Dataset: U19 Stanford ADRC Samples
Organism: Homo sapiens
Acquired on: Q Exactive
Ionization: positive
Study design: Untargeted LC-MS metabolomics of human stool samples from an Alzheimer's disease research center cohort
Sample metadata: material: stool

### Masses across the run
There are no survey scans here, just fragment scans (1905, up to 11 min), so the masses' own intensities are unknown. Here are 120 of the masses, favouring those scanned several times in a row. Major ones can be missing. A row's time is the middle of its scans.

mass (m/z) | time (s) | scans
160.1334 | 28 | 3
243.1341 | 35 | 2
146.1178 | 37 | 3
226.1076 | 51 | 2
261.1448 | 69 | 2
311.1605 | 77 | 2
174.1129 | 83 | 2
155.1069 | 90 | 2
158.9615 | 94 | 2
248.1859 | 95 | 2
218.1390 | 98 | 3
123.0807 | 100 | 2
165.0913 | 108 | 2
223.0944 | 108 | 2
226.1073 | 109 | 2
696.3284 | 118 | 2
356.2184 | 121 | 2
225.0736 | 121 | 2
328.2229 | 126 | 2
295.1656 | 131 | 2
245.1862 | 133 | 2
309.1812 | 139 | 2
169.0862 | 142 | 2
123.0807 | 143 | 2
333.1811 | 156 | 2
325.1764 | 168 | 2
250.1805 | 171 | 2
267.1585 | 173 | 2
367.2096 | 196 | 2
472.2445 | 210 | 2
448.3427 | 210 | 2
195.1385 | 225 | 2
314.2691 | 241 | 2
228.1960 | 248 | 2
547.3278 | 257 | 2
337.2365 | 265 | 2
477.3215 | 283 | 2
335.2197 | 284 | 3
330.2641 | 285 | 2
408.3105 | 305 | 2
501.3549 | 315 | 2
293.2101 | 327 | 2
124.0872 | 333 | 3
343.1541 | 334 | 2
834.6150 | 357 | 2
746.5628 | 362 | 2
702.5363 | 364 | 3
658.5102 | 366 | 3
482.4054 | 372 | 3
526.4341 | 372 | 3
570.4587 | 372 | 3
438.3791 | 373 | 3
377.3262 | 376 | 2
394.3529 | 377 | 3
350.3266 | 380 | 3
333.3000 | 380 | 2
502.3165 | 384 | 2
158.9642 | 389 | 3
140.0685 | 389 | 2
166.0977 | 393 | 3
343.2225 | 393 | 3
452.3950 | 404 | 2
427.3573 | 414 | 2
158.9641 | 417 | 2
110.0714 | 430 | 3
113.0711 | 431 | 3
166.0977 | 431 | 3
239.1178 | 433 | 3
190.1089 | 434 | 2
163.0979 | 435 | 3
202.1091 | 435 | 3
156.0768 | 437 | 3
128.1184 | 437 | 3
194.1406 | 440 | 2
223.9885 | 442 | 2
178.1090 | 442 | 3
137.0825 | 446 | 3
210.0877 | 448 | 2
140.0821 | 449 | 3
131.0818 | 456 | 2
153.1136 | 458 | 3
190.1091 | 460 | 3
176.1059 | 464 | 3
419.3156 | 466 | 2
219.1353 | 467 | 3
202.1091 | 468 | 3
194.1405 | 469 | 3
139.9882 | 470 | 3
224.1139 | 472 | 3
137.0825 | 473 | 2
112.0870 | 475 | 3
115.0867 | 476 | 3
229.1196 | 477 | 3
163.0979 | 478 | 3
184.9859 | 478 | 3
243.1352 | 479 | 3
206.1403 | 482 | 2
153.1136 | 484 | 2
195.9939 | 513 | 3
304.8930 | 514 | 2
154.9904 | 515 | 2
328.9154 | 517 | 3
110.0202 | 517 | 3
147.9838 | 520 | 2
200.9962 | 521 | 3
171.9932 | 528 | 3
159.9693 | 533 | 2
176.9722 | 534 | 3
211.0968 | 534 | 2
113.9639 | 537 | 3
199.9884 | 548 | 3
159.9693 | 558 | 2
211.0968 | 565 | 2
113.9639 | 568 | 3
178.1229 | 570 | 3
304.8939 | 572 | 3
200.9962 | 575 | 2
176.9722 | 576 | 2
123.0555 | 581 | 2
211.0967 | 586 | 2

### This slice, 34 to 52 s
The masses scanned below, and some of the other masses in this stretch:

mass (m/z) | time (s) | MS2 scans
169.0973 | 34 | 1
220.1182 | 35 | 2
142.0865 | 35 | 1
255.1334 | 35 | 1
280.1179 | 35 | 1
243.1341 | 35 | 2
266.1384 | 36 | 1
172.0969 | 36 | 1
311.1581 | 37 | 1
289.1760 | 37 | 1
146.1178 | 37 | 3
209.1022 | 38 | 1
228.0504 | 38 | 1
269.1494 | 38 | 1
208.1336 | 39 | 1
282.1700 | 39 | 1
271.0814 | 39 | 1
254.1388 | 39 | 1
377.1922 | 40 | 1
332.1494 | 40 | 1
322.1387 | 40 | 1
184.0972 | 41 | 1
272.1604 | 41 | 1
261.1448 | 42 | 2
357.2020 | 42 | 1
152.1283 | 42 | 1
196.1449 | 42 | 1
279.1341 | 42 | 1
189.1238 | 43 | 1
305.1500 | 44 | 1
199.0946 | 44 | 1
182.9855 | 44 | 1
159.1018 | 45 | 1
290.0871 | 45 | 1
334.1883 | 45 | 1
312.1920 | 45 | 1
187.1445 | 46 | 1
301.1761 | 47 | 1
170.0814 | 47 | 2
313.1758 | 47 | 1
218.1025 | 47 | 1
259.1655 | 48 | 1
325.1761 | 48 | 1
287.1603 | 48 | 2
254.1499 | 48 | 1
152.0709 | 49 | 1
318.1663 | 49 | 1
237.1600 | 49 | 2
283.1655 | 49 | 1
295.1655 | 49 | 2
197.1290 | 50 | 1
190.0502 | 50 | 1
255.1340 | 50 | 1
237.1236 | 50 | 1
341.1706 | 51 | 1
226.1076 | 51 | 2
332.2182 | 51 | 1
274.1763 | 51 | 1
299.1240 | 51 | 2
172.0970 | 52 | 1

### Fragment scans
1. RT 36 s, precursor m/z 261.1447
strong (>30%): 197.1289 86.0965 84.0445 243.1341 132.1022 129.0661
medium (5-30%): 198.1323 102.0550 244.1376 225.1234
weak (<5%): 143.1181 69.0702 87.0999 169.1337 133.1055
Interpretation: C11H21N2O5+; most likely C11H20N2O5 as [M+H]+. No structure assigned. Class: Carboxylic acids and derivatives.
Annotated peaks:
  84.0445 C4H6NO+
  86.0965 C5H12N+
  102.0550 C4H8NO2+
  129.0661 C5H9N2O2+
  132.1022 C6H14NO2+
  143.1181 C7H15N2O+
  197.1289 C10H17N2O2+ (loss of CH2O2 + H2O)
  225.1234 C11H17N2O3+ (loss of 2 H2O)
  243.1341 C11H19N2O4+ (loss of H2O)
Ranked candidates for C11H20N2O5 [M+H]+:
  glutamylisoleucine, CCC(C)C(NC(=O)C(N)CCC(=O)O)C(=O)O 43%
  Glu-Leu, CC(C)CC(NC(=O)C(N)CCC(=O)O)C(=O)O 3%
  gamma-Glu-Ile, CCC(C)C(NC(=O)CCC(N)C(=O)O)C(=O)O 3%
  none of these 51%

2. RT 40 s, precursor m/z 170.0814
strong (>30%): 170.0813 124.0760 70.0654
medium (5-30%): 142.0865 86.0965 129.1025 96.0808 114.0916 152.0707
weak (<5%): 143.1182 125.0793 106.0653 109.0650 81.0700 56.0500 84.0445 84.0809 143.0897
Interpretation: Composition C8H12NO3+; not identified further.
Annotated peaks:
  56.0500 C3H6N+
  70.0654 C4H8N+
  81.0700 C6H9+ (loss of C2H3NO3)
  84.0445 C4H6NO+ (loss of C4H6O2)
  84.0809 C5H10N+ (loss of C3H2O3)
  86.0965 C5H12N+ (loss of C3O3)
  96.0808 C6H10N+ (loss of C2H2O3)
  106.0653 C7H8N+ (loss of CH2O2 + H2O)
  109.0650 C7H9O+ (loss of CH3NO2)
  114.0916 C6H12NO+ (loss of C2O2)
  124.0760 C7H10NO+ (loss of CH2O2)
  142.0865 C7H12NO2+ (loss of CO)
  152.0707 C8H10NO2+ (loss of H2O)
  170.0813 C8H12NO3+ (precursor)

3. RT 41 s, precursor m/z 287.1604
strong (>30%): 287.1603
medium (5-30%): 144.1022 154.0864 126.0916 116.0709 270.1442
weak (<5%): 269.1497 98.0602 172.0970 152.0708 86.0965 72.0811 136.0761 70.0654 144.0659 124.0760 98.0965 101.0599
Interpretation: C13H23N2O5+; most likely C13H22N2O5 as [M+H]+. No structure assigned.
Annotated peaks:
  70.0654 C4H8N+
  72.0811 C4H10N+
  86.0965 C5H12N+
  98.0602 C5H8NO+
  98.0965 C6H12N+
  101.0599 C5H9O2+
  116.0709 C5H10NO2+
  124.0760 C7H10NO+
  126.0916 C7H12NO+
  136.0761 C8H10NO+
  144.0659 C6H10NO3+
  144.1022 C7H14NO2+
  152.0708 C8H10NO2+
  154.0864 C8H12NO2+
  172.0970 C8H14NO3+
  269.1497 C13H21N2O4+ (loss of H2O)
  287.1603 C13H23N2O5+ (precursor)

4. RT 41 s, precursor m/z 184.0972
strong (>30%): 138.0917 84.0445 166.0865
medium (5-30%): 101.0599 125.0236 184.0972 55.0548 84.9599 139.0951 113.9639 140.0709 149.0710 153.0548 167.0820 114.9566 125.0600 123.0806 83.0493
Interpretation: Composition C9H14NO3+; not identified further.
Annotated peaks:
  55.0548 C4H7+
  83.0493 C5H7O+
  84.0445 C4H6NO+
  101.0599 C5H9O2+ (loss of C4H5NO)
  123.0806 C8H11O+ (loss of CH3NO2)
  125.0236 C6H5O3+ (loss of C3H9N)
  125.0600 C7H9O2+ (loss of C2H5NO)
  138.0917 C8H12NO+ (loss of CH2O2)
  140.0709 C7H10NO2+ (loss of C2H4O)
  153.0548 C8H9O3+ (loss of CH5N)
  166.0865 C9H12NO2+ (loss of H2O)
  184.0972 C9H14NO3+ (precursor)

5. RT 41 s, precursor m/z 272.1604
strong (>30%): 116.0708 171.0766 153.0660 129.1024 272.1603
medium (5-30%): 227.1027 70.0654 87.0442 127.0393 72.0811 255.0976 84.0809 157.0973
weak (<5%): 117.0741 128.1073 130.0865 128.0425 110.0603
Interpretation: C12H22N3O4+; most likely C12H21N3O4 as [M+H]+. No structure assigned. Class: Carboxylic acids and derivatives.
Annotated peaks:
  70.0654 C4H8N+
  72.0811 C4H10N+
  84.0809 C5H10N+
  87.0442 C4H7O2+
  116.0708 C5H10NO2+
  127.0393 C6H7O3+
  128.1073 C7H14NO+
  129.1024 C6H13N2O+
  130.0865 C6H12NO2+
  153.0660 C7H9N2O2+
  157.0973 C7H13N2O2+
  171.0766 C7H11N2O3+
  227.1027 C10H15N2O4+ (loss of C2H7N)
  272.1603 C12H22N3O4+ (precursor)
Ranked candidates for C12H21N3O4 [M+H]+:
  Gly-Val-Pro, CC(C)C(NC(=O)CN)C(=O)N1CCCC1C(=O)O 13%
  CCC(C)C(NC(N)=O)C(=O)N1CCCC1C(=O)O (in silico) 4%
  none of these 83%

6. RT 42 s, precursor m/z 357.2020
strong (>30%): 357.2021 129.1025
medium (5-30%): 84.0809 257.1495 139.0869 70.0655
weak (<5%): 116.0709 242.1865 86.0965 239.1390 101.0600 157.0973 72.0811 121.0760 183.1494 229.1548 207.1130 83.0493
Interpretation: Candidate ion formulas, none certain: C17H29N2O6+ 0.67. If C17H29N2O6+: fragment formulas: 257.1495 C12H21N2O4+, 239.1390 C12H19N2O3+, 229.1548 C11H21N2O3+, 207.1130 C11H15N2O2+, 183.1494 C10H19N2O+, 157.0973 C7H13N2O2+, 139.0869 C7H11N2O+, 129.1025 C6H13N2O+, 121.0760 C7H9N2+, 116.0709 C5H10NO2+, 101.0600 C5H9O2+, 86.0965 C5H12N+, 84.0809 C5H10N+, 83.0493 C5H7O+, 72.0811 C4H10N+, 70.0655 C4H8N+.

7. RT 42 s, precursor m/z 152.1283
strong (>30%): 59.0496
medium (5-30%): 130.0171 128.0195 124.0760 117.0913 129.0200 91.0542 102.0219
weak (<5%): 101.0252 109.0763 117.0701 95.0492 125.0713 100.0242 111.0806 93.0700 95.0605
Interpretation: C6H18NO3+; most likely C6H14O3 as [M+NH4]+. No structure assigned. Class: Organooxygen compounds.
Annotated peaks:
  59.0496 C3H7O+
  117.0913 C6H13O2+ (loss of H2O + NH3)
Ranked candidates for C6H14O3 [M+NH4]+:
  poly(propylene glycol) macromolecule, CC(O)COC(C)CO 12%
  1,1'-oxydi-2-propanol, CC(O)COCC(C)O 7%
  none of these 81%

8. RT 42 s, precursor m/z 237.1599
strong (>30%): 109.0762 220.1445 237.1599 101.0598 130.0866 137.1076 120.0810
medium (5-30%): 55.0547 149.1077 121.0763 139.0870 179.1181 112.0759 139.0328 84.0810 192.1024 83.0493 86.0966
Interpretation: C13H21N2O2+; most likely C13H20N2O2 as [M+H]+. No structure assigned.
Annotated peaks:
  55.0547 C4H7+
  83.0493 C5H7O+
  84.0810 C5H10N+
  86.0966 C5H12N+
  101.0598 C5H9O2+
  109.0762 C6H9N2+
  112.0759 C6H10NO+
  120.0810 C8H10N+
  121.0763 C7H9N2+
  130.0866 C6H12NO2+
  137.1076 C8H13N2+
  139.0870 C7H11N2O+ (loss of C6H10O)
  149.1077 C9H13N2+ (loss of C4H8O2)
  179.1181 C10H15N2O+ (loss of C3H6O)
  192.1024 C11H14NO2+ (loss of C2H7N)
  237.1599 C13H21N2O2+ (precursor)

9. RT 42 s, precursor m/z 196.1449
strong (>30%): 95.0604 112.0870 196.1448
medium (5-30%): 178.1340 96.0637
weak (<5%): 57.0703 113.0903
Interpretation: Composition C10H18N3O+; not identified further. Class: Fatty Acyls.
Annotated peaks:
  95.0604 C5H7N2+
  112.0870 C5H10N3+ (loss of C5H8O)
  178.1340 C10H16N3+ (loss of H2O)
  196.1448 C10H18N3O+ (precursor)

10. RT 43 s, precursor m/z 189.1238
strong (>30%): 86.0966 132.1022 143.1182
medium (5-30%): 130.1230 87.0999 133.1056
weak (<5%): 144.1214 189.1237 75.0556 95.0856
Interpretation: Composition C8H17N2O3+; not identified further. Class: Carboxylic acids and derivatives.
Annotated peaks:
  86.0966 C5H12N+
  130.1230 C7H16NO+ (loss of CHNO2)
  132.1022 C6H14NO2+ (loss of C2H3NO)
  143.1182 C7H15N2O+ (loss of CH2O2)
  189.1237 C8H17N2O3+ (precursor)

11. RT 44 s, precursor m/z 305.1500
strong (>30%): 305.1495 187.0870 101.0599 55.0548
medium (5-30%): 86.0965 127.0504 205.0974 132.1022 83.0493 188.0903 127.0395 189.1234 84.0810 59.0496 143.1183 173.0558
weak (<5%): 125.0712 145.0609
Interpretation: Tentative composition C16H21N2O4+.
Annotated peaks:
  55.0548 C4H7+
  59.0496 C3H7O+
  83.0493 C5H7O+
  84.0810 C5H10N+
  86.0965 C5H12N+
  101.0599 C5H9O2+
  125.0712 C6H9N2O+
  127.0395 C6H7O3+
  127.0504 C5H7N2O2+
  132.1022 C6H14NO2+
  143.1183 C7H15N2O+
  145.0609 C5H9N2O3+
  173.0558 C6H9N2O4+
  187.0870 C11H11N2O+
  189.1234 C8H17N2O3+
  205.0974 C11H13N2O2+
  305.1495 C16H21N2O4+ (precursor)

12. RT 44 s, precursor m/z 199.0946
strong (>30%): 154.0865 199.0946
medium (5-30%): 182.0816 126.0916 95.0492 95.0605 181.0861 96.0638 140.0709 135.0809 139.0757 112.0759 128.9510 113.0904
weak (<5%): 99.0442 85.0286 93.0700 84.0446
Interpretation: Tentative composition C8H16NaO4+. Another ion of the same compound would help confirm this. Much of the strong signal is not assigned to this ion.

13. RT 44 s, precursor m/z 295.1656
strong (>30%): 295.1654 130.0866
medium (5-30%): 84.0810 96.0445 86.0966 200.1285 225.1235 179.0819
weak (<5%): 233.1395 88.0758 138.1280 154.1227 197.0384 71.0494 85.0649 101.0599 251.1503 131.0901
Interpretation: Composition C15H23N2O4+; not identified further. Class: Carboxylic acids and derivatives.
Annotated peaks:
  71.0494 C4H7O+
  84.0810 C5H10N+
  85.0649 C5H9O+
  86.0966 C5H12N+
  88.0758 C4H10NO+
  96.0445 C5H6NO+
  101.0599 C5H9O2+
  130.0866 C6H12NO2+
  138.1280 C9H16N+
  154.1227 C9H16NO+
  179.0819 C9H11N2O2+
  200.1285 C10H18NO3+ (loss of C5H5NO)
  225.1235 C11H17N2O3+ (loss of C4H6O)
  295.1654 C15H23N2O4+ (precursor)

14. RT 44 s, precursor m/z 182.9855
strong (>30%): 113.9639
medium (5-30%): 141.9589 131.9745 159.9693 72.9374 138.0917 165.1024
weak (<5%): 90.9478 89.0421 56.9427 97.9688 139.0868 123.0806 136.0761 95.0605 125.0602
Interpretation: Reads as inorganic or metal-containing ion.

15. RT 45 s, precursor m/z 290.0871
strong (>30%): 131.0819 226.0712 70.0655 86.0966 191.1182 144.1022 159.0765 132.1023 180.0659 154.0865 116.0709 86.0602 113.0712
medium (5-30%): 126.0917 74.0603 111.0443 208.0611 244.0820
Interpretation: C11H16NO8+; most likely C11H15NO8 as [M+H]+. No structure assigned. Class: Carboxylic acids and derivatives.
Annotated peaks:
  70.0655 C4H8N+
  74.0603 C3H8NO+
  86.0602 C4H8NO+
  86.0966 C5H12N+
  111.0443 C6H7O2+
  116.0709 C5H10NO2+
  126.0917 C7H12NO+
  144.1022 C7H14NO2+
  154.0865 C8H12NO2+
  180.0659 C9H10NO3+
  208.0611 C10H10NO4+
  226.0712 C10H12NO5+ (loss of CH2O2 + H2O)
  244.0820 C10H14NO6+ (loss of CH2O2)

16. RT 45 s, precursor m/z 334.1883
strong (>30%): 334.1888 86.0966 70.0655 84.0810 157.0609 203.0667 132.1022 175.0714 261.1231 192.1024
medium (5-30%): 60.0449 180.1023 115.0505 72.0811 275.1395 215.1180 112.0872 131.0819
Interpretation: Candidate ion formulas, none certain: C16H24N5O3+ 0.69. Top candidate: [M+H]+ of C16H23N5O3. If C16H24N5O3+: fragment formulas: 275.1395 C15H19N2O3+, 261.1231 C14H17N2O3+, 215.1180 C13H15N2O+, 192.1024 C11H14NO2+, 180.1023 C10H14NO2+, 157.0609 C6H9N2O3+, 132.1022 C6H14NO2+, 131.0819 C5H11N2O2+, 115.0505 C4H7N2O2+, 112.0872 C5H10N3+, 86.0966 C5H12N+, 84.0810 C5H10N+, 72.0811 C4H10N+, 70.0655 C4H8N+, 60.0449 C2H6NO+.

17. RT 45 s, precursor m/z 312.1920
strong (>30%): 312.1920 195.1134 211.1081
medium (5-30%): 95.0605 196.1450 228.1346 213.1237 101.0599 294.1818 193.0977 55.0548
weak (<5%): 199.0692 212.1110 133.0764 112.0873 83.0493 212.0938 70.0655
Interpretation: Tentative composition C15H26N3O4+.
Annotated peaks:
  55.0548 C4H7+
  70.0655 C4H8N+
  83.0493 C5H7O+
  95.0605 C5H7N2+
  101.0599 C5H9O2+
  112.0873 C5H10N3+
  133.0764 C8H9N2+
  193.0977 C10H13N2O2+
  195.1134 C10H15N2O2+
  196.1450 C10H18N3O+
  211.1081 C10H15N2O3+
  213.1237 C10H17N2O3+ (loss of C5H9NO)
  228.1346 C10H18N3O3+ (loss of C5H8O)
  294.1818 C15H24N3O3+ (loss of H2O)
  312.1920 C15H26N3O4+ (precursor)

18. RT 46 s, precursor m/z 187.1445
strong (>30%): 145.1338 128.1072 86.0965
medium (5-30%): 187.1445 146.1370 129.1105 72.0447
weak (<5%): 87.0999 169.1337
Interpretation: Level 2: N-(5-acetamidopentyl)acetamide | C9H18N2O2 | [M+H]+ | CC(=O)NCCCCCNC(C)=O A positional isomer or stereoisomer could give the same spectrum. Belongs to Carboxylic acids and derivatives.
Annotated peaks:
  72.0447 C3H6NO+
  86.0965 C5H12N+
  128.1072 C7H14NO+ (loss of C2H5NO)
  145.1338 C7H17N2O+ (loss of C2H2O)
  169.1337 C9H17N2O+ (loss of H2O)
  187.1445 C9H19N2O2+ (precursor)

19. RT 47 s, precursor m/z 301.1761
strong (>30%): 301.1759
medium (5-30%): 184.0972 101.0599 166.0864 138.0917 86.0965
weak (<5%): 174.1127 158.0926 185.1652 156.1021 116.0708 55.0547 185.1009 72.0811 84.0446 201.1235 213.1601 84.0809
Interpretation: Composition C14H25N2O5+; not identified further.
Annotated peaks:
  55.0547 C4H7+
  72.0811 C4H10N+
  84.0446 C4H6NO+
  84.0809 C5H10N+
  86.0965 C5H12N+
  101.0599 C5H9O2+
  116.0708 C5H10NO2+
  138.0917 C8H12NO+
  156.1021 C8H14NO2+
  166.0864 C9H12NO2+
  174.1127 C8H16NO3+
  184.0972 C9H14NO3+
  185.1652 C10H21N2O+
  201.1235 C9H17N2O3+
  213.1601 C11H21N2O2+ (loss of C3H4O3)
  301.1759 C14H25N2O5+ (precursor)

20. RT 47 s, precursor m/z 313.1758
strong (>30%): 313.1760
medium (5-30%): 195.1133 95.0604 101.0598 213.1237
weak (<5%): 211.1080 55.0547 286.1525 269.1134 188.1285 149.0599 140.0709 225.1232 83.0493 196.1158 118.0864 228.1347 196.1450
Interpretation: Tentative composition C15H25N2O5+. A better scan would help confirm this.
Annotated peaks:
  55.0547 C4H7+
  83.0493 C5H7O+
  95.0604 C5H7N2+
  101.0598 C5H9O2+
  118.0864 C5H12NO2+
  140.0709 C7H10NO2+
  149.0599 C9H9O2+
  188.1285 C9H18NO3+
  195.1133 C10H15N2O2+
  211.1080 C10H15N2O3+
  213.1237 C10H17N2O3+
  225.1232 C11H17N2O3+ (loss of C4H8O2)
  269.1134 C12H17N2O5+ (loss of C3H8)
  286.1525 C13H22N2O5+•
  313.1760 C15H25N2O5+ (precursor)

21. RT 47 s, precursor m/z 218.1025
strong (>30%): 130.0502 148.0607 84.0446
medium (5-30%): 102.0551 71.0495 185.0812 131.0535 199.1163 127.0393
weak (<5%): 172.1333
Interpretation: C9H16NO5+; most likely C9H15NO5 as [M+H]+. No structure assigned. Class: Carboxylic acids and derivatives.
Annotated peaks:
  71.0495 C4H7O+
  84.0446 C4H6NO+
  102.0551 C4H8NO2+
  127.0393 C6H7O3+ (loss of C3H9NO2)
  130.0502 C5H8NO3+ (loss of C4H8O2)
  148.0607 C5H10NO4+ (loss of C4H6O)
Ranked candidates for C9H15NO5 [M+H]+:
  2-(butanoylamino)pentanedioic acid, CCCC(=O)NC(CCC(=O)O)C(=O)O 43%
  none of these 57%

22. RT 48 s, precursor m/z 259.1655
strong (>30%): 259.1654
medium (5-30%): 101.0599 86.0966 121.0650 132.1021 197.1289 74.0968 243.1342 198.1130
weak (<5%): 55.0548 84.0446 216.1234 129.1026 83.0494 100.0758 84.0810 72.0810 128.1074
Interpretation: Composition C12H23N2O4+; not identified further. Class: Carboxylic acids and derivatives.
Annotated peaks:
  55.0548 C4H7+
  72.0810 C4H10N+
  74.0968 C4H12N+
  83.0494 C5H7O+
  84.0446 C4H6NO+
  84.0810 C5H10N+
  86.0966 C5H12N+
  100.0758 C5H10NO+
  101.0599 C5H9O2+
  121.0650 C8H9O+
  128.1074 C7H14NO+
  129.1026 C6H13N2O+
  132.1021 C6H14NO2+
  197.1289 C10H17N2O2+ (loss of C2H6O2)
  198.1130 C10H16NO3+ (loss of C2H7NO)
  216.1234 C10H18NO4+ (loss of C2H5N)
  243.1342 C11H19N2O4+ (loss of CH4)
  259.1654 C12H23N2O4+ (precursor)

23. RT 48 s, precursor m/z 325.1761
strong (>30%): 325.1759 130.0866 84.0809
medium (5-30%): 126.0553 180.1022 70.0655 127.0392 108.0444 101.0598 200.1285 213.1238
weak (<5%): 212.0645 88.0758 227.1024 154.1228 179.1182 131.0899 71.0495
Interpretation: Tentative composition C16H25N2O5+.
Annotated peaks:
  70.0655 C4H8N+
  71.0495 C4H7O+
  84.0809 C5H10N+
  88.0758 C4H10NO+
  101.0598 C5H9O2+
  108.0444 C6H6NO+
  126.0553 C6H8NO2+
  127.0392 C6H7O3+
  130.0866 C6H12NO2+
  154.1228 C9H16NO+
  179.1182 C10H15N2O+
  180.1022 C10H14NO2+
  200.1285 C10H18NO3+
  213.1238 C10H17N2O3+
  227.1024 C10H15N2O4+ (loss of C6H10O)
  325.1759 C16H25N2O5+ (precursor)

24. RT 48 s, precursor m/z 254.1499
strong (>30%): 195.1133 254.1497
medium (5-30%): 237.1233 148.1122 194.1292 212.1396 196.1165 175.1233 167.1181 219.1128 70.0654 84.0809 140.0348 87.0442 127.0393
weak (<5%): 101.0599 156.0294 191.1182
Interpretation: Composition C12H20N3O3+; not identified further. Class: Carboxylic acids and derivatives.
Annotated peaks:
  70.0654 C4H8N+
  84.0809 C5H10N+
  87.0442 C4H7O2+
  101.0599 C5H9O2+
  127.0393 C6H7O3+
  140.0348 C6H6NO3+
  148.1122 C10H14N+
  167.1181 C9H15N2O+ (loss of C3H5NO2)
  175.1233 C11H15N2+ (loss of CH5NO3)
  191.1182 C11H15N2O+ (loss of CH5NO2)
  194.1292 C10H16N3O+ (loss of C2H4O2)
  195.1133 C10H15N2O2+ (loss of C2H5NO)
  212.1396 C10H18N3O2+ (loss of C2H2O)
  219.1128 C12H15N2O2+ (loss of H2O + NH3)
  237.1233 C12H17N2O3+ (loss of NH3)
  254.1497 C12H20N3O3+ (precursor)

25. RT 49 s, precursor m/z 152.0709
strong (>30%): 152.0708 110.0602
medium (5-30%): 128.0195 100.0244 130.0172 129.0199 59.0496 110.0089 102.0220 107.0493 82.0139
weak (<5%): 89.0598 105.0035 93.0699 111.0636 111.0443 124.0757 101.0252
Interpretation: Likely Acetaminophen, CC(=O)Nc1ccc(O)cc1 or a close isomer (C8H9NO2, [M+H]+).
Annotated peaks:
  59.0496 C3H7O+ (loss of C5H3NO)
  93.0699 C7H9+ (loss of CHNO2)
  107.0493 C7H7O+ (loss of CH3NO)
  110.0602 C6H8NO+ (loss of C2H2O)
  111.0443 C6H7O2+ (loss of C2H3N)
  124.0757 C7H10NO+ (loss of CO)
  152.0708 C8H10NO2+ (precursor)
Ranked candidates for C8H9NO2 [M+H]+:
  Acetaminophen, CC(=O)Nc1ccc(O)cc1 25%
  none of these 75%

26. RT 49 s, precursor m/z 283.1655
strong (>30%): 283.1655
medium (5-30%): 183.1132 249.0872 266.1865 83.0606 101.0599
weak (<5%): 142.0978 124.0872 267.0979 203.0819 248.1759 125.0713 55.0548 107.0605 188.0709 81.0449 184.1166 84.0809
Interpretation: C14H23N2O4+; most likely C14H22N2O4 as [M+H]+. No structure assigned. A better scan would help confirm this.
Annotated peaks:
  55.0548 C4H7+
  81.0449 C4H5N2+
  83.0606 C4H7N2+
  84.0809 C5H10N+
  101.0599 C5H9O2+
  107.0605 C6H7N2+
  125.0713 C6H9N2O+
  183.1132 C9H15N2O2+
  188.0709 C11H10NO2+
  203.0819 C11H11N2O2+
  283.1655 C14H23N2O4+ (precursor)

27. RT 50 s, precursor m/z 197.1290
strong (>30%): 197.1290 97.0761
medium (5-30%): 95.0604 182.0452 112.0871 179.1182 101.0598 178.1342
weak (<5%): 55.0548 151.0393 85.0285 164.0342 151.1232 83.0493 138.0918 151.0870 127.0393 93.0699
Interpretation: Tentative composition C10H17N2O2+.
Annotated peaks:
  55.0548 C4H7+
  83.0493 C5H7O+
  85.0285 C4H5O2+
  93.0699 C7H9+
  95.0604 C5H7N2+
  97.0761 C5H9N2+
  101.0598 C5H9O2+ (loss of C5H8N2)
  138.0918 C8H12NO+ (loss of C2H5NO)
  151.0870 C8H11N2O+ (loss of C2H6O)
  151.1232 C9H15N2+ (loss of CH2O2)
  179.1182 C10H15N2O+ (loss of H2O)
  197.1290 C10H17N2O2+ (precursor)
Ranked candidates for C10H13NO2 [M+NH4]+:
  Salsolinol, CC1NCCc2cc(O)c(O)cc21 17%
  3,4-Methylenedioxyamphetamine (MDA), CC(N)Cc1ccc2c(c1)OCO2 4%
  none of these 79%

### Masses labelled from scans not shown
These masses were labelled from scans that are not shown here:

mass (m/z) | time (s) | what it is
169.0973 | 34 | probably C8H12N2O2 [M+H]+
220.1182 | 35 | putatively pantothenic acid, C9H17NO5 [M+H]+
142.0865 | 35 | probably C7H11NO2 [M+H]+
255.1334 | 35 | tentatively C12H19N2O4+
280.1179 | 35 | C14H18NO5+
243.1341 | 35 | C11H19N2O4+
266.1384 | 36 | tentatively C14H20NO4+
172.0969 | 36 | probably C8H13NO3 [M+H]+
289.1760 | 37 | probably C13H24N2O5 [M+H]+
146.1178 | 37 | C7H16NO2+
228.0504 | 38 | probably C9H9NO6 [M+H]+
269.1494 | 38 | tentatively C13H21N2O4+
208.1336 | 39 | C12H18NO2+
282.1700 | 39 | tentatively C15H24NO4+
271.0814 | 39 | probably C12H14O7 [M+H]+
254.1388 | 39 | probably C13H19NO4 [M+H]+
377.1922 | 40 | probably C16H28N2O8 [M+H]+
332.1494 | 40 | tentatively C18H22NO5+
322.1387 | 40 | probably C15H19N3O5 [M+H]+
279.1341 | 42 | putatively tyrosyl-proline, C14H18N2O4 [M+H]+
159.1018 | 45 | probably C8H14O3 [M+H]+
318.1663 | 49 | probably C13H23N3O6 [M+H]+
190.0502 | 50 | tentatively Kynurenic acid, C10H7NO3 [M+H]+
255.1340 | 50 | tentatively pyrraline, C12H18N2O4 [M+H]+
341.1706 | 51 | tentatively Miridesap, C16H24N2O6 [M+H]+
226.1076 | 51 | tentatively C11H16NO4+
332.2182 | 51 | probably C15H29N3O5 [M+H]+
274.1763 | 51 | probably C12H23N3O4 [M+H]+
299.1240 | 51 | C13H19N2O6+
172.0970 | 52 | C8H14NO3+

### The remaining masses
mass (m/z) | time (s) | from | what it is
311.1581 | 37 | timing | probably [M+Na]+ of the molecule that gives 289.1760 (C13H24N2O5)
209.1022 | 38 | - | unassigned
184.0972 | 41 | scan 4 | C9H14NO3+
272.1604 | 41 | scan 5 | probably C12H21N3O4 [M+H]+
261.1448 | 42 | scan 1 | probably C11H20N2O5 [M+H]+
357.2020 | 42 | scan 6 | unassigned
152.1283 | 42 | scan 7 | probably C6H14O3 [M+NH4]+
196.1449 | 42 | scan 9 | C10H18N3O+
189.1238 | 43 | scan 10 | C8H17N2O3+
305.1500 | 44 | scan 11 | tentatively C16H21N2O4+
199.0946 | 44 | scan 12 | tentatively C8H16NaO4+ (the spectrum may be mixed)
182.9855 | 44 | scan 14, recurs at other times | probably an inorganic or metal-containing ion (perhaps background, or a peak's tail)
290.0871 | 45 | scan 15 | probably C11H15NO8 [M+H]+
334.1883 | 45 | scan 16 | unassigned
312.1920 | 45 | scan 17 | tentatively C15H26N3O4+
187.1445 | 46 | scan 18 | putatively N-(5-acetamidopentyl)acetamide, C9H18N2O2 [M+H]+
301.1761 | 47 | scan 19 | C14H25N2O5+
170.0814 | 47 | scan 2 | C8H12NO3+
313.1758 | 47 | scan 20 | tentatively C15H25N2O5+
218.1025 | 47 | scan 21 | probably C9H15NO5 [M+H]+
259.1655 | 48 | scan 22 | C12H23N2O4+
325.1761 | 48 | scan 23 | tentatively C16H25N2O5+
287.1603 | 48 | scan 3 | probably C13H22N2O5 [M+H]+
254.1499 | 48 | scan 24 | C12H20N3O3+
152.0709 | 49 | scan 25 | likely Acetaminophen or an isomer, C8H9NO2 [M+H]+
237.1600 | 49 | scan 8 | probably C13H20N2O2 [M+H]+
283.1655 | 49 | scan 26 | probably C14H22N2O4 [M+H]+
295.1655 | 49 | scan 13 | C15H23N2O4+
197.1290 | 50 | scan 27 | tentatively C10H17N2O2+
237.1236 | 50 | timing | probably [M+H-H2O]+ of the molecule that gives 255.1340 (tentatively pyrraline)

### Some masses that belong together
- At 37 s, 2 masses probably come from one molecule, C13H24N2O5: 289.1760 [M+H]+ and 311.1581 [M+Na]+.
- At 50 s, 2 masses probably come from one molecule, tentatively pyrraline (C12H18N2O4): 255.1340 [M+H]+ and 237.1236 [M+H-H2O]+.